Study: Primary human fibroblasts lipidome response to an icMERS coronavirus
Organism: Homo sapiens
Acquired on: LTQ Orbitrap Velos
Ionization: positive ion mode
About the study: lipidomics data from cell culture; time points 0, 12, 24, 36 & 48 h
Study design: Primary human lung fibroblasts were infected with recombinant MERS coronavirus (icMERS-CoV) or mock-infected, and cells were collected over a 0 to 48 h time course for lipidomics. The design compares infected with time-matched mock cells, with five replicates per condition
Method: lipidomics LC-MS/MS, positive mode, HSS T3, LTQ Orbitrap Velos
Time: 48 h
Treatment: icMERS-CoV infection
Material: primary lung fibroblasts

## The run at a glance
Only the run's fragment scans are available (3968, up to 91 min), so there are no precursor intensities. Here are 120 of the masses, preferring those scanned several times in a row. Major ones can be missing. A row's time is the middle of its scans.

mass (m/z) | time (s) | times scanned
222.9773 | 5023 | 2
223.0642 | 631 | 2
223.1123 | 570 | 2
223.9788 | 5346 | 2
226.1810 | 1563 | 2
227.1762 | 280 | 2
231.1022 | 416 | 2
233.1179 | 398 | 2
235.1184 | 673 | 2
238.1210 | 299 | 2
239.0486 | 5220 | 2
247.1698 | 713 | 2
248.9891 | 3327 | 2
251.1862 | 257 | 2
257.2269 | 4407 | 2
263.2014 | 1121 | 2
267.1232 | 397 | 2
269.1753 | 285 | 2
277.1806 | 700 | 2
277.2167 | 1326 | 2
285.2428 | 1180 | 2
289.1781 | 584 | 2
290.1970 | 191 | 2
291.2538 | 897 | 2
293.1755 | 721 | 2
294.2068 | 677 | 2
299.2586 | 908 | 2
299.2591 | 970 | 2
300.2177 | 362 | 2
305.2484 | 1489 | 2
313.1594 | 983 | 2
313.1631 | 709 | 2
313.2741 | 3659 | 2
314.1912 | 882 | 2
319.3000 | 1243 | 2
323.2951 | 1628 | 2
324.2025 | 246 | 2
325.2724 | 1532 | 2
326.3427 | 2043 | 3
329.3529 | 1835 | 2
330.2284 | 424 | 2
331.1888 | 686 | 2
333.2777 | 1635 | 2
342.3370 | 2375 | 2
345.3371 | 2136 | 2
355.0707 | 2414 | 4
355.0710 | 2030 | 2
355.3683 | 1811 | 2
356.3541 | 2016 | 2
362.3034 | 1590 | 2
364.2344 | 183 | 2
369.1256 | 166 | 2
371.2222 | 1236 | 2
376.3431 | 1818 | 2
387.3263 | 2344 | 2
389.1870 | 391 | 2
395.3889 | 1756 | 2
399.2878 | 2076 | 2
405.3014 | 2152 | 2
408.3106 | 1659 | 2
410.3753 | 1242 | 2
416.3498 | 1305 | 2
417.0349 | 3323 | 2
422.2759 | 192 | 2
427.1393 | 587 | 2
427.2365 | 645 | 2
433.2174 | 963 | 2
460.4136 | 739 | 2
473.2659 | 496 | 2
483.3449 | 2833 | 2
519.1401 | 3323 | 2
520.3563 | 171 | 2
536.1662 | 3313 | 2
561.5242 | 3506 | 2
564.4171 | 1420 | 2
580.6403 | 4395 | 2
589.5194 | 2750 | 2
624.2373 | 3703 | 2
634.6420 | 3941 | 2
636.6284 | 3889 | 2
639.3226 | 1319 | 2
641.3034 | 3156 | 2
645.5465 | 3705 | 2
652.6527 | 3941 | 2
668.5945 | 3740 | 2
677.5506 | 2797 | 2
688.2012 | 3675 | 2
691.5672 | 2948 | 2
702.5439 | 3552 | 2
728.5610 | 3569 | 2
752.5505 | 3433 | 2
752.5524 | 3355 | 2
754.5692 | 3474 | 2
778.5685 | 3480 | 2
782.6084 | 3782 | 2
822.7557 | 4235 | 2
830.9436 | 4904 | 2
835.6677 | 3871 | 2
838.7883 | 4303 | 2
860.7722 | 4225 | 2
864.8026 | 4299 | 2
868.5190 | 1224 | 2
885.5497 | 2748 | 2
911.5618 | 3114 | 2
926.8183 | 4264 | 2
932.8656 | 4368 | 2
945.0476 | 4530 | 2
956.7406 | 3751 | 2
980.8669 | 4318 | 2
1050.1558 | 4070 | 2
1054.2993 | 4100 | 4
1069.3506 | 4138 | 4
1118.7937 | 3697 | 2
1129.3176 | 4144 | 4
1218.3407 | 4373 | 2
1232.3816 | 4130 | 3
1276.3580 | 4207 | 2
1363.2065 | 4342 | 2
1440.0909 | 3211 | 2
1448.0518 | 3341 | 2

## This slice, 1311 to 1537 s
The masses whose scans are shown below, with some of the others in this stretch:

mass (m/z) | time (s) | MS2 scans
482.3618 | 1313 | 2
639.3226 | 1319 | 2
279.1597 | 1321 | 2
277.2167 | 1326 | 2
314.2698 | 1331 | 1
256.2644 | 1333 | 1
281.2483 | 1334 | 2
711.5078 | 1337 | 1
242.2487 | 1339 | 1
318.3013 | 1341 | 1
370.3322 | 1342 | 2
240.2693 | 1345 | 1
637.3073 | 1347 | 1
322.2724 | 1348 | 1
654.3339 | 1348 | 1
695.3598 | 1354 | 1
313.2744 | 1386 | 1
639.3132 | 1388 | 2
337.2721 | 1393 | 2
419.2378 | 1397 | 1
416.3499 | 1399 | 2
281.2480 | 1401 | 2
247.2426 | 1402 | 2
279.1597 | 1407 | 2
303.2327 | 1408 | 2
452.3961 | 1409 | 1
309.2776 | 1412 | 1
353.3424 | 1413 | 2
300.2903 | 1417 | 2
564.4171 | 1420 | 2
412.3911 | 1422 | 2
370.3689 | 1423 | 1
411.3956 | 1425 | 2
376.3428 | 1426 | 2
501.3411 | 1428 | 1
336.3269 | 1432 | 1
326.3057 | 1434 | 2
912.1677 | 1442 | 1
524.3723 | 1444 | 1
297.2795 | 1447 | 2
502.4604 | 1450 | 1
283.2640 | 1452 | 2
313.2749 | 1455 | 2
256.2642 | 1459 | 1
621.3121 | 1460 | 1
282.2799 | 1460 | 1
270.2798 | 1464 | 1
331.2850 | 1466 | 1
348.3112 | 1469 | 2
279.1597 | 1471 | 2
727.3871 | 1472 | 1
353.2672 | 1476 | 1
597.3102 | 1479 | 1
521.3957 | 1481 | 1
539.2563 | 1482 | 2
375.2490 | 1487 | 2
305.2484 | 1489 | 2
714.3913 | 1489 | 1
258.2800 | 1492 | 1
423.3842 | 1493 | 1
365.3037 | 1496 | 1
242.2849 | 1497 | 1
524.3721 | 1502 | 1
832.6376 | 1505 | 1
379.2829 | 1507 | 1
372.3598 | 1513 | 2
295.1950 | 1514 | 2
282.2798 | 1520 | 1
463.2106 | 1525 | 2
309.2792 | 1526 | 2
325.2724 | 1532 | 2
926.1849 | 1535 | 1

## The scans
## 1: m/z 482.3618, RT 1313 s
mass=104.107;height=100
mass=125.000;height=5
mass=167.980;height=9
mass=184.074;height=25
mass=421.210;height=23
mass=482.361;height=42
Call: Likely the lipid LPC O-16:0 (C24H52NO6P, [M+H]+). (p = 0.77).
Annotated peaks:
  104.107: C5H14NO+
  125.000: C2H6O4P+
  184.074: C5H15NO4P+
  482.361: precursor

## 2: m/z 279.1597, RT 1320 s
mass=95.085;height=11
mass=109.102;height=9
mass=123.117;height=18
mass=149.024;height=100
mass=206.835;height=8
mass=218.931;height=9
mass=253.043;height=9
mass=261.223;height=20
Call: C16H23O4+; most likely C16H22O4 as [M+H]+. No structure assigned. (p = 0.95). Class: Benzene and substituted derivatives.
Annotated peaks:
  95.085: C7H11+
  109.102: C8H13+
  123.117: C9H15+
  149.024: C8H5O3+

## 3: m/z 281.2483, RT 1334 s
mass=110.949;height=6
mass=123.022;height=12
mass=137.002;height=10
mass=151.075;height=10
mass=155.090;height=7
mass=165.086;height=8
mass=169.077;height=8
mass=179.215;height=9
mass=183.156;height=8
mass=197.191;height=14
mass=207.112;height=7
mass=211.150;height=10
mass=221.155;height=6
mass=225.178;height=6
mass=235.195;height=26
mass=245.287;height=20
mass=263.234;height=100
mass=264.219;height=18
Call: Ion formula probably C18H33O2+. Much of the strong signal is not assigned to this ion.

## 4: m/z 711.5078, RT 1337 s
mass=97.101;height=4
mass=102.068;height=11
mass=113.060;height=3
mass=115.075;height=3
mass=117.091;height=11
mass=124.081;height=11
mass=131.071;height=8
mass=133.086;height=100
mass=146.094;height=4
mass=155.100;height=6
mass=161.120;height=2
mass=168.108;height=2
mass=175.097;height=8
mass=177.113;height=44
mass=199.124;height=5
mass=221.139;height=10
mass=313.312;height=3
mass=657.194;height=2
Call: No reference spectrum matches. No confident formula. Small ions: 133.086 C6H13O3+, 131.071 C6H11O3+, 117.091 C6H13O2+. Possible markers: 133.086 (polyethylene glycol unit).

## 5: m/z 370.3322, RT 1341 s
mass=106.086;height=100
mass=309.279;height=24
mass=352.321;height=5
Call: Likely the lipid FA 18:1 amide of diethanolamine (C22H43NO3, [M+H]+). (p = 0.73).
Annotated peaks:
  106.086: C4H12NO2+
  309.279: C20H37O2+
  352.321: C22H42NO2+

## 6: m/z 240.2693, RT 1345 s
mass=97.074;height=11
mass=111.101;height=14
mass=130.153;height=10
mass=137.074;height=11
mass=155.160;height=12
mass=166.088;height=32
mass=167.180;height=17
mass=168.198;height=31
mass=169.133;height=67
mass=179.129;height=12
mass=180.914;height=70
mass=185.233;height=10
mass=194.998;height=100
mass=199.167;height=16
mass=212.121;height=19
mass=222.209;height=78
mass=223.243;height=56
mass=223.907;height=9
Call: Ion formula probably C16H34N+. Much of the strong signal is not assigned to this ion.

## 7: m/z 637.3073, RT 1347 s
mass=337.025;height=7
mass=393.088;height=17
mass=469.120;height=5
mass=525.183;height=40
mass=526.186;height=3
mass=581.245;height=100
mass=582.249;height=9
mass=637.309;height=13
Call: Ion formula probably C33H51O8P2+. (p = 0.58).
Candidates for C33H50O8P2 [M+H]+, with the chance of each:
  CC(C)(C)c1ccc(OP2(=O)OCC3(CO2)COP(=O)(Oc2ccc(C(C)(C)C)cc2C(C)(C)C)OC3)c(C(C)(C)C)c1, p=41%
  not listed, p=59%
Annotated peaks:
  393.088: C15H23O8P2+
  469.120: C21H27O8P2+
  525.183: C25H35O8P2+
  581.245: C29H43O8P2+
  637.309: precursor

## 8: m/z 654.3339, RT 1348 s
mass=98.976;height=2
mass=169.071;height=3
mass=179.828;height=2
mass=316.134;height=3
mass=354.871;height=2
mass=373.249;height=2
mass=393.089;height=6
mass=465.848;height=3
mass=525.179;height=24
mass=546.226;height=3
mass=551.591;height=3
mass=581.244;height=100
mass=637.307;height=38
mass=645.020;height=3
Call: Ion formula probably C33H54NO8P2+. (p = 0.58).
Candidates for C33H50O8P2 [M+NH4]+, with the chance of each:
  CC(C)(C)c1ccc(OP2(=O)OCC3(CO2)COP(=O)(Oc2ccc(C(C)(C)C)cc2C(C)(C)C)OC3)c(C(C)(C)C)c1, p=25%
  not listed, p=75%
Annotated peaks:
  525.179: C25H35O8P2+
  581.244: C29H43O8P2+
  637.307: C33H51O8P2+

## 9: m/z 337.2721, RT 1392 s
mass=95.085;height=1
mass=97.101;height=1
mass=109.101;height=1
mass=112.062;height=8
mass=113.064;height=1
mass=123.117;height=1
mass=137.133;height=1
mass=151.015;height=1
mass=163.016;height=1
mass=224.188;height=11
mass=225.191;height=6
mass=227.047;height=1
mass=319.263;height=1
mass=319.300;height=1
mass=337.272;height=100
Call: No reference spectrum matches. No confident formula. Small ions: 137.133 C10H17+, 123.117 C9H15+, 109.101 C8H13+, 97.101 C7H13+, 95.085 C7H11+.

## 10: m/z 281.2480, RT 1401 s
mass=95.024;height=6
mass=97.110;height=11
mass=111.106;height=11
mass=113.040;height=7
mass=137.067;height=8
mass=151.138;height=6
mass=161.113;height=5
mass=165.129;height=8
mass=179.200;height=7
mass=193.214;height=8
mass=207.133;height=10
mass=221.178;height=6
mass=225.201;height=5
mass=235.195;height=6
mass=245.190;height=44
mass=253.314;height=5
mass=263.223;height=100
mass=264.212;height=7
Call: The ion is C18H33O2+. This scan alone may not settle the call. Much of the strong signal is not assigned to this ion.

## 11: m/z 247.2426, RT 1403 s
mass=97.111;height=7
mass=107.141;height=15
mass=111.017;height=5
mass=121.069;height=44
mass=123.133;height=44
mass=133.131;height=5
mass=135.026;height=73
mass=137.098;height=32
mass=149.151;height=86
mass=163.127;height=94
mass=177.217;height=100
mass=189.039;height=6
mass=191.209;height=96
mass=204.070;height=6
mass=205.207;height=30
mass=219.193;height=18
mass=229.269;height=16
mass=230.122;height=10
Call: The ion is C18H31+. This scan alone may not settle the call. Much of the strong signal is not assigned to this ion.

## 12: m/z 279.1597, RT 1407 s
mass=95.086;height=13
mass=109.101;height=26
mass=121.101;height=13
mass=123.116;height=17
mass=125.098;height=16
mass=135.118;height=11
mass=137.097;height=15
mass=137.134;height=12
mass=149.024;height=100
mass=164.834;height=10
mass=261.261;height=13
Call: C16H23O4+; most likely C16H22O4 as [M+H]+. No structure assigned. (p = 0.91). Class: Benzene and substituted derivatives.
Annotated peaks:
  95.086: C7H11+
  109.101: C8H13+
  121.101: C9H13+
  123.116: C9H15+
  135.118: C10H15+
  137.134: C10H17+
  149.024: C8H5O3+

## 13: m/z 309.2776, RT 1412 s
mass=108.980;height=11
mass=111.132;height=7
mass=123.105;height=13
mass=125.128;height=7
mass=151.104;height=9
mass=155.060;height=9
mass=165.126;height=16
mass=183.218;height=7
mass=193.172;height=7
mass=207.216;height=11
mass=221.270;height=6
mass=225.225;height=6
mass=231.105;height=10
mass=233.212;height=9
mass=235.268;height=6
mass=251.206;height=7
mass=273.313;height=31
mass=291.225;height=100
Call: Ion formula probably C20H37O2+. This scan alone may not settle the call. Much of the strong signal is not assigned to this ion.

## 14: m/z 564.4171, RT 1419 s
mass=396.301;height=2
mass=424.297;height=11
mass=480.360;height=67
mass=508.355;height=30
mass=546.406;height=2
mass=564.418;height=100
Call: Ion formula probably C35H54N3O3+. (p = 0.52).
Annotated peaks:
  424.297: C26H38N3O2+
  480.360: C30H46N3O2+
  508.355: C31H46N3O3+
  564.418: precursor

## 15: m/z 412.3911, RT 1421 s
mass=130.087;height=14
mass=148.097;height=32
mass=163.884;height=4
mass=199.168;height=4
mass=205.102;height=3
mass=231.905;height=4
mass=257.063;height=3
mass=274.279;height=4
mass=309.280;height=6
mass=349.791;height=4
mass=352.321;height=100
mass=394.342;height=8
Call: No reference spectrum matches. No confident formula. Small ions: 148.097 C6H14NO3+, 130.087 C6H12NO2+.

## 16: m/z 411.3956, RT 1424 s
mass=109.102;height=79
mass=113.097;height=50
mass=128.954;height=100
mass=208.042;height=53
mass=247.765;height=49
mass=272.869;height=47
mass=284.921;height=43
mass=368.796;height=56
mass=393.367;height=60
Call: The ion is C25H51N2O2+. This ion alone may not settle the call.

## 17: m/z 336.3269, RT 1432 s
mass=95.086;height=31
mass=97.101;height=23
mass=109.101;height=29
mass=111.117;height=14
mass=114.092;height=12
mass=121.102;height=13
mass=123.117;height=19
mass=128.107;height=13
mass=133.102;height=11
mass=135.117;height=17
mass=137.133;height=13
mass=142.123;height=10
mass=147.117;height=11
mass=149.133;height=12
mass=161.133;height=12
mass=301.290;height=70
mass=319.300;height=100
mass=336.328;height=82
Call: Tentatively the lipid FA 22:2 amide (C22H41NO, [M+H]+). (p = 0.81).
Annotated peaks:
  95.086: C7H11+
  97.101: C7H13+
  109.101: C8H13+
  111.117: C8H15+
  114.092: C6H12NO+
  121.102: C9H13+
  123.117: C9H15+
  128.107: C7H14NO+
  133.102: C10H13+
  135.117: C10H15+
  137.133: C10H17+
  142.123: C8H16NO+
  147.117: C11H15+
  149.133: C11H17+
  161.133: C12H17+
  301.290: C22H37+
  319.300: C22H39O+
  336.328: precursor

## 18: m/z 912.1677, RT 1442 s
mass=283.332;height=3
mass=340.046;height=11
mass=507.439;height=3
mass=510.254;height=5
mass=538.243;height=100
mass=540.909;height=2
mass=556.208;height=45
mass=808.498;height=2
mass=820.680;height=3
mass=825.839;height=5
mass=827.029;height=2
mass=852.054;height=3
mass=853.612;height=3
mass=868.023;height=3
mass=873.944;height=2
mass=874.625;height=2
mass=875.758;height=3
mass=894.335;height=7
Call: Tentatively 3-Hydroxy-3-methylglutaryl-CoA, CC(O)(CC(=O)O)CC(=O)SCCNC(=O)CCNC(=O)C(O)C(C)(C)COP(=O)(O)OP(=O)(O)OCC1OC(n2cnc3c(N)ncnc32)C(O)C1OP(=O)(O)O (C27H44N7O20P3S, [M+H]+). (p = 0.58). Class: Fatty Acyls.
Candidates for C27H44N7O20P3S [M+H]+, with the chance of each:
  3-Hydroxy-3-methylglutaryl-CoA, CC(O)(CC(=O)O)CC(=O)SCCNC(=O)CCNC(=O)C(O)C(C)(C)COP(=O)(O)OP(=O)(O)OCC1OC(n2cnc3c(N)ncnc32)C(O)C1OP(=O)(O)O, p=58%
  3-Hydroxyadipyl-CoA, CC(C)(COP(=O)(O)OP(=O)(O)OCC1OC(n2cnc3c(N)ncnc32)C(O)C1OP(=O)(O)O)C(O)C(=O)NCCC(=O)NCCSC(=O)CC(O)CCC(=O)O, p=11%
  2-hydroxyadipoyl-CoA, CC(C)(COP(=O)(O)OP(=O)(O)OCC1OC(n2cnc3c(N)ncnc32)C(O)C1OP(=O)(O)O)C(O)C(=O)NCCC(=O)NCCSC(=O)C(O)CCCC(=O)O, p=4%
  CC(O)(CCC(=O)SCCNC(=O)CCNC(=O)C(O)C(C)(C)COP(=O)(O)OP(=O)(O)OCC1OC(n2cnc3c(N)ncnc32)C(O)C1OP(=O)(O)O)C(=O)O, p=3%
  not listed, p=24%

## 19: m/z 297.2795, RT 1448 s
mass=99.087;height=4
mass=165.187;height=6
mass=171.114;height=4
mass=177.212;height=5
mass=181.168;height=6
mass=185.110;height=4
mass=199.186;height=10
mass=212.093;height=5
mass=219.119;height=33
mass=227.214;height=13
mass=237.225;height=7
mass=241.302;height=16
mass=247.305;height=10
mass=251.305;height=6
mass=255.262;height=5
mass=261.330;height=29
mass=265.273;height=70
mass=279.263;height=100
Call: The ion is C19H37O2+. This scan alone may not settle the call. Much of the strong signal is not assigned to this ion.

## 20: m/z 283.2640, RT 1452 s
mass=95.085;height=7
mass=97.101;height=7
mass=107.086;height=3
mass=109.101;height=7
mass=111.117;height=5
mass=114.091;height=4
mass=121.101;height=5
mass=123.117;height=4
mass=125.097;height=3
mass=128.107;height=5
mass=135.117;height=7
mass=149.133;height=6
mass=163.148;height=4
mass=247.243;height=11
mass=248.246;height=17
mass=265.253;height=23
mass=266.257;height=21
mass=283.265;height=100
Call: C18H35O2+; most likely C18H34O2 as [M+H]+. No structure assigned. (p = 0.75).
Annotated peaks:
  95.085: C7H11+
  97.101: C7H13+
  107.086: C8H11+
  109.101: C8H13+
  111.117: C8H15+
  121.101: C9H13+
  123.117: C9H15+
  125.097: C8H13O+
  135.117: C10H15+
  149.133: C11H17+
  247.243: C18H31+
  265.253: C18H33O+
  283.265: precursor

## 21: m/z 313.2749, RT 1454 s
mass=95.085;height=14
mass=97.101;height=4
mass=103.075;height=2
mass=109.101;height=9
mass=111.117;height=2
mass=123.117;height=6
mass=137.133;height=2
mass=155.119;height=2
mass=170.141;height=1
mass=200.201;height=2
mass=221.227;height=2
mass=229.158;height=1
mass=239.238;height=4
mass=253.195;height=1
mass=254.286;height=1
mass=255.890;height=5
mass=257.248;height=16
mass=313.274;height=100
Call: Likely the lipid MG 16:0 (C19H38O4, [M+H-H2O]+). (p = 0.71).
Annotated peaks:
  95.085: C7H11+
  97.101: C7H13+
  103.075: C5H11O2+
  109.101: C8H13+
  111.117: C8H15+
  123.117: C9H15+
  137.133: C10H17+
  221.227: C16H29+
  239.238: C16H31O+
  257.248: C16H33O2+
  313.274: precursor

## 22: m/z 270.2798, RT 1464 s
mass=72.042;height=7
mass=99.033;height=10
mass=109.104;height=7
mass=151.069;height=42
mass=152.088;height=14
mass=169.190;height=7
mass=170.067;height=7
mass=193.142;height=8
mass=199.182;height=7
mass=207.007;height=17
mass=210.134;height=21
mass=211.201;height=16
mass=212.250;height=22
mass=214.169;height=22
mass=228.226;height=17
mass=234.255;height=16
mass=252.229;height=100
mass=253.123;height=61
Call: Ion formula probably C17H36NO+. Much of the strong signal is not assigned to this ion.

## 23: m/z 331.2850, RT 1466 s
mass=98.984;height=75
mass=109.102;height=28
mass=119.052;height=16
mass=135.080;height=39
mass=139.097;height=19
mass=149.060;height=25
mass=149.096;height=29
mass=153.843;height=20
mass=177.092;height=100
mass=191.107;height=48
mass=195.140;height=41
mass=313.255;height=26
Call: Ion formula probably C19H39O4+. This ion alone may not settle the call.

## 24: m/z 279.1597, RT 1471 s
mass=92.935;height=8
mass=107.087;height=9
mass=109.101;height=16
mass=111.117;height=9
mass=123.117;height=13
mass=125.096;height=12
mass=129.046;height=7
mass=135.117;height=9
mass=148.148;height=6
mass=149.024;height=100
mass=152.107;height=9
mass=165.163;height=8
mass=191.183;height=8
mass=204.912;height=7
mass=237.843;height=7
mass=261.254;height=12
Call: C16H23O4+; most likely C16H22O4 as [M+H]+. No structure assigned. (p = 0.88). Class: Benzene and substituted derivatives.
Candidates for C16H22O4 [M+H]+, with the chance of each:
  Dibutyl phthalate, CCCCOC(=O)c1ccccc1C(=O)OCCCC, p=16%
  not listed, p=84%
Annotated peaks:
  109.101: C8H13+
  111.117: C8H15+
  123.117: C9H15+
  125.096: C8H13O+
  135.117: C10H15+
  149.024: C8H5O3+

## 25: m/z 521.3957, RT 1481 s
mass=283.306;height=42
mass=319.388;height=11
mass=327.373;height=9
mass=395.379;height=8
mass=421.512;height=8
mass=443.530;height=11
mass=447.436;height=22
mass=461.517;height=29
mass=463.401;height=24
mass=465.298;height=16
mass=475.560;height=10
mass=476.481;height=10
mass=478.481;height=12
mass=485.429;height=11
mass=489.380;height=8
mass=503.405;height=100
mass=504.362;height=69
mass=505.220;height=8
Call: Ion formula probably C30H53N2O5+. This scan alone may not settle the call. Much of the strong signal is not assigned to this ion.

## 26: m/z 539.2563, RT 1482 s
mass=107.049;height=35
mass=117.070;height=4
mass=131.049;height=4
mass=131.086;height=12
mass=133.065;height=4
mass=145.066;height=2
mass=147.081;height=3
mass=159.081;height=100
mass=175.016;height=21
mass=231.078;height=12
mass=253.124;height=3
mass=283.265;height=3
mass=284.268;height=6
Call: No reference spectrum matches. Formula candidates: C23H44N2O8PS+ 0.11. Small ions: 131.086 C10H11+.

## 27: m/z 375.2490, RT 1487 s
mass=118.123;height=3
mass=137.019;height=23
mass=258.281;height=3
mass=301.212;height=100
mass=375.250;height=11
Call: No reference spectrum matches. Formula candidates: C18H35N2O6+ 0.52. If right, neutral C18H34N2O6, [M+H]+. If C18H35N2O6+: assigned ions: 301.212 C15H29N2O4+, 137.019 C2H5N2O5+.

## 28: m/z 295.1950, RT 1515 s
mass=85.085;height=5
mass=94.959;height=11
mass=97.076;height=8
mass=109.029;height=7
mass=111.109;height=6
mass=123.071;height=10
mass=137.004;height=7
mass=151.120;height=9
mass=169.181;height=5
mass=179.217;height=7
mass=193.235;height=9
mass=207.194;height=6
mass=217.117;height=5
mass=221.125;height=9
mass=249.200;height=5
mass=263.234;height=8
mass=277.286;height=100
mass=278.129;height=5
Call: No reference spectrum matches. No confident formula. Small ions: 97.076 C5H9N2+.

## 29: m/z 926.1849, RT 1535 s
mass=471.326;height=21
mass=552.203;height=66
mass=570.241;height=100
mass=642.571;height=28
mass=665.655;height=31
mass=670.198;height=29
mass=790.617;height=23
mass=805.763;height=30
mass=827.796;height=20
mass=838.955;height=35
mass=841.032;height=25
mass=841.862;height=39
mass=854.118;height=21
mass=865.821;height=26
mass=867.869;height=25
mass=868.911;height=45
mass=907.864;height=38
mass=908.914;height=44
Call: Ion formula probably C28H47N7O20P3S+. This scan alone may not settle the call. Much of the strong signal is not assigned to this ion.

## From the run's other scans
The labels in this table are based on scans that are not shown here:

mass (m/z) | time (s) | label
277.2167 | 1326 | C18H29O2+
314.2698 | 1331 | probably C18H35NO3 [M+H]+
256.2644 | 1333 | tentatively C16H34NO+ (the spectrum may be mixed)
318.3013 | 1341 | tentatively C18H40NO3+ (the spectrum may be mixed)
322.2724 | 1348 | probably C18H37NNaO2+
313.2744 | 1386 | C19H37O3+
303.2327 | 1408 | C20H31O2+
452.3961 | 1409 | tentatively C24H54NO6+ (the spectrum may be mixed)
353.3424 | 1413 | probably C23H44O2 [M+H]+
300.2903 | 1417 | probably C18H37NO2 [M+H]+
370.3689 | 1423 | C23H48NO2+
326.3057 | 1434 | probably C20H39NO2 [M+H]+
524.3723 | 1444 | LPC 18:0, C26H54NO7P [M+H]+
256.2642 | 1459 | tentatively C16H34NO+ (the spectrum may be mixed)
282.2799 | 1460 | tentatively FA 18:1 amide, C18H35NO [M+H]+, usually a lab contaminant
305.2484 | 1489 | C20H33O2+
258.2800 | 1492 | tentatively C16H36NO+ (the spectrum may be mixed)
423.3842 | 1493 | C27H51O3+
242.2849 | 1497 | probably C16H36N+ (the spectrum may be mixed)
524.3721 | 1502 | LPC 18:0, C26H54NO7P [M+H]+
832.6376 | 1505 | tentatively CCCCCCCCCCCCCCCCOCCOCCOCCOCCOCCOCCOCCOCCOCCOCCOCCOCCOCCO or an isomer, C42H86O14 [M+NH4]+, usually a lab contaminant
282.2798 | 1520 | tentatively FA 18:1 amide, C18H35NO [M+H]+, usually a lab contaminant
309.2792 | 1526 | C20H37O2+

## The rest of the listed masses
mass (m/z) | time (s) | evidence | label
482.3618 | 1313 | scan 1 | likely LPC O-16:0, C24H52NO6P [M+H]+
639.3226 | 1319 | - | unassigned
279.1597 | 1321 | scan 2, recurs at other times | probably C16H22O4 [M+H]+ (perhaps background, or a peak's tail)
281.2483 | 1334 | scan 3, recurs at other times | tentatively C18H33O2+ (the spectrum may be mixed) (perhaps background, or a peak's tail)
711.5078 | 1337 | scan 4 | unassigned
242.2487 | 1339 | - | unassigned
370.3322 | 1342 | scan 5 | likely FA 18:1 amide of diethanolamine, C22H43NO3 [M+H]+, usually a lab contaminant
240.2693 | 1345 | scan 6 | tentatively C16H34N+ (the spectrum may be mixed)
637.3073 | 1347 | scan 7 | tentatively C33H51O8P2+
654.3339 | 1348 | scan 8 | tentatively C33H54NO8P2+
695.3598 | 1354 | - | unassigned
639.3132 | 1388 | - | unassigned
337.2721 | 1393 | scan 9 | unassigned
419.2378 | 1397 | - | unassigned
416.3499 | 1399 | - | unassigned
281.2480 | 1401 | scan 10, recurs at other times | probably C18H33O2+ (the spectrum may be mixed) (perhaps background, or a peak's tail)
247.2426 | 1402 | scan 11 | probably C18H31+ (the spectrum may be mixed)
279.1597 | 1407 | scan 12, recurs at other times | probably C16H22O4 [M+H]+ (perhaps background, or a peak's tail)
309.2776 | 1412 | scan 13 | tentatively C20H37O2+ (the spectrum may be mixed)
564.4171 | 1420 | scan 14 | tentatively C35H54N3O3+
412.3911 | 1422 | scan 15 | unassigned
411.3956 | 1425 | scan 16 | probably C25H51N2O2+
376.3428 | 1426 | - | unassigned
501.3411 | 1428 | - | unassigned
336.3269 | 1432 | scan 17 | tentatively FA 22:2 amide, C22H41NO [M+H]+, usually a lab contaminant
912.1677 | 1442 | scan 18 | tentatively 3-Hydroxy-3-methylglutaryl-CoA, C27H44N7O20P3S [M+H]+
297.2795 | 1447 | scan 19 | probably C19H37O2+ (the spectrum may be mixed)
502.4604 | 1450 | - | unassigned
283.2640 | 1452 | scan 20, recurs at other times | probably C18H34O2 [M+H]+ (perhaps background, or a peak's tail)
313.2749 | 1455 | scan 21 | likely MG 16:0, C19H38O4 [M+H-H2O]+
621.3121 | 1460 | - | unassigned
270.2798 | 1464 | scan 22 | tentatively C17H36NO+ (the spectrum may be mixed)
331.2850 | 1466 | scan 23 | tentatively C19H39O4+
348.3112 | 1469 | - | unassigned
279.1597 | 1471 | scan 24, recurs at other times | probably C16H22O4 [M+H]+ (perhaps background, or a peak's tail)
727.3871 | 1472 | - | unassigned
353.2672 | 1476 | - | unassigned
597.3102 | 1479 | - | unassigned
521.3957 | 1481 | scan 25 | tentatively C30H53N2O5+ (the spectrum may be mixed)
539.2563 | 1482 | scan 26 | unassigned
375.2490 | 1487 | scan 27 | unassigned
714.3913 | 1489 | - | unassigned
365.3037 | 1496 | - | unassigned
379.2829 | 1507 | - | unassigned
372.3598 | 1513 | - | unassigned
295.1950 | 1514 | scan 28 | unassigned
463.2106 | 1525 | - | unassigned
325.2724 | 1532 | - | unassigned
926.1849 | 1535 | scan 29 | tentatively C28H47N7O20P3S+ (the spectrum may be mixed)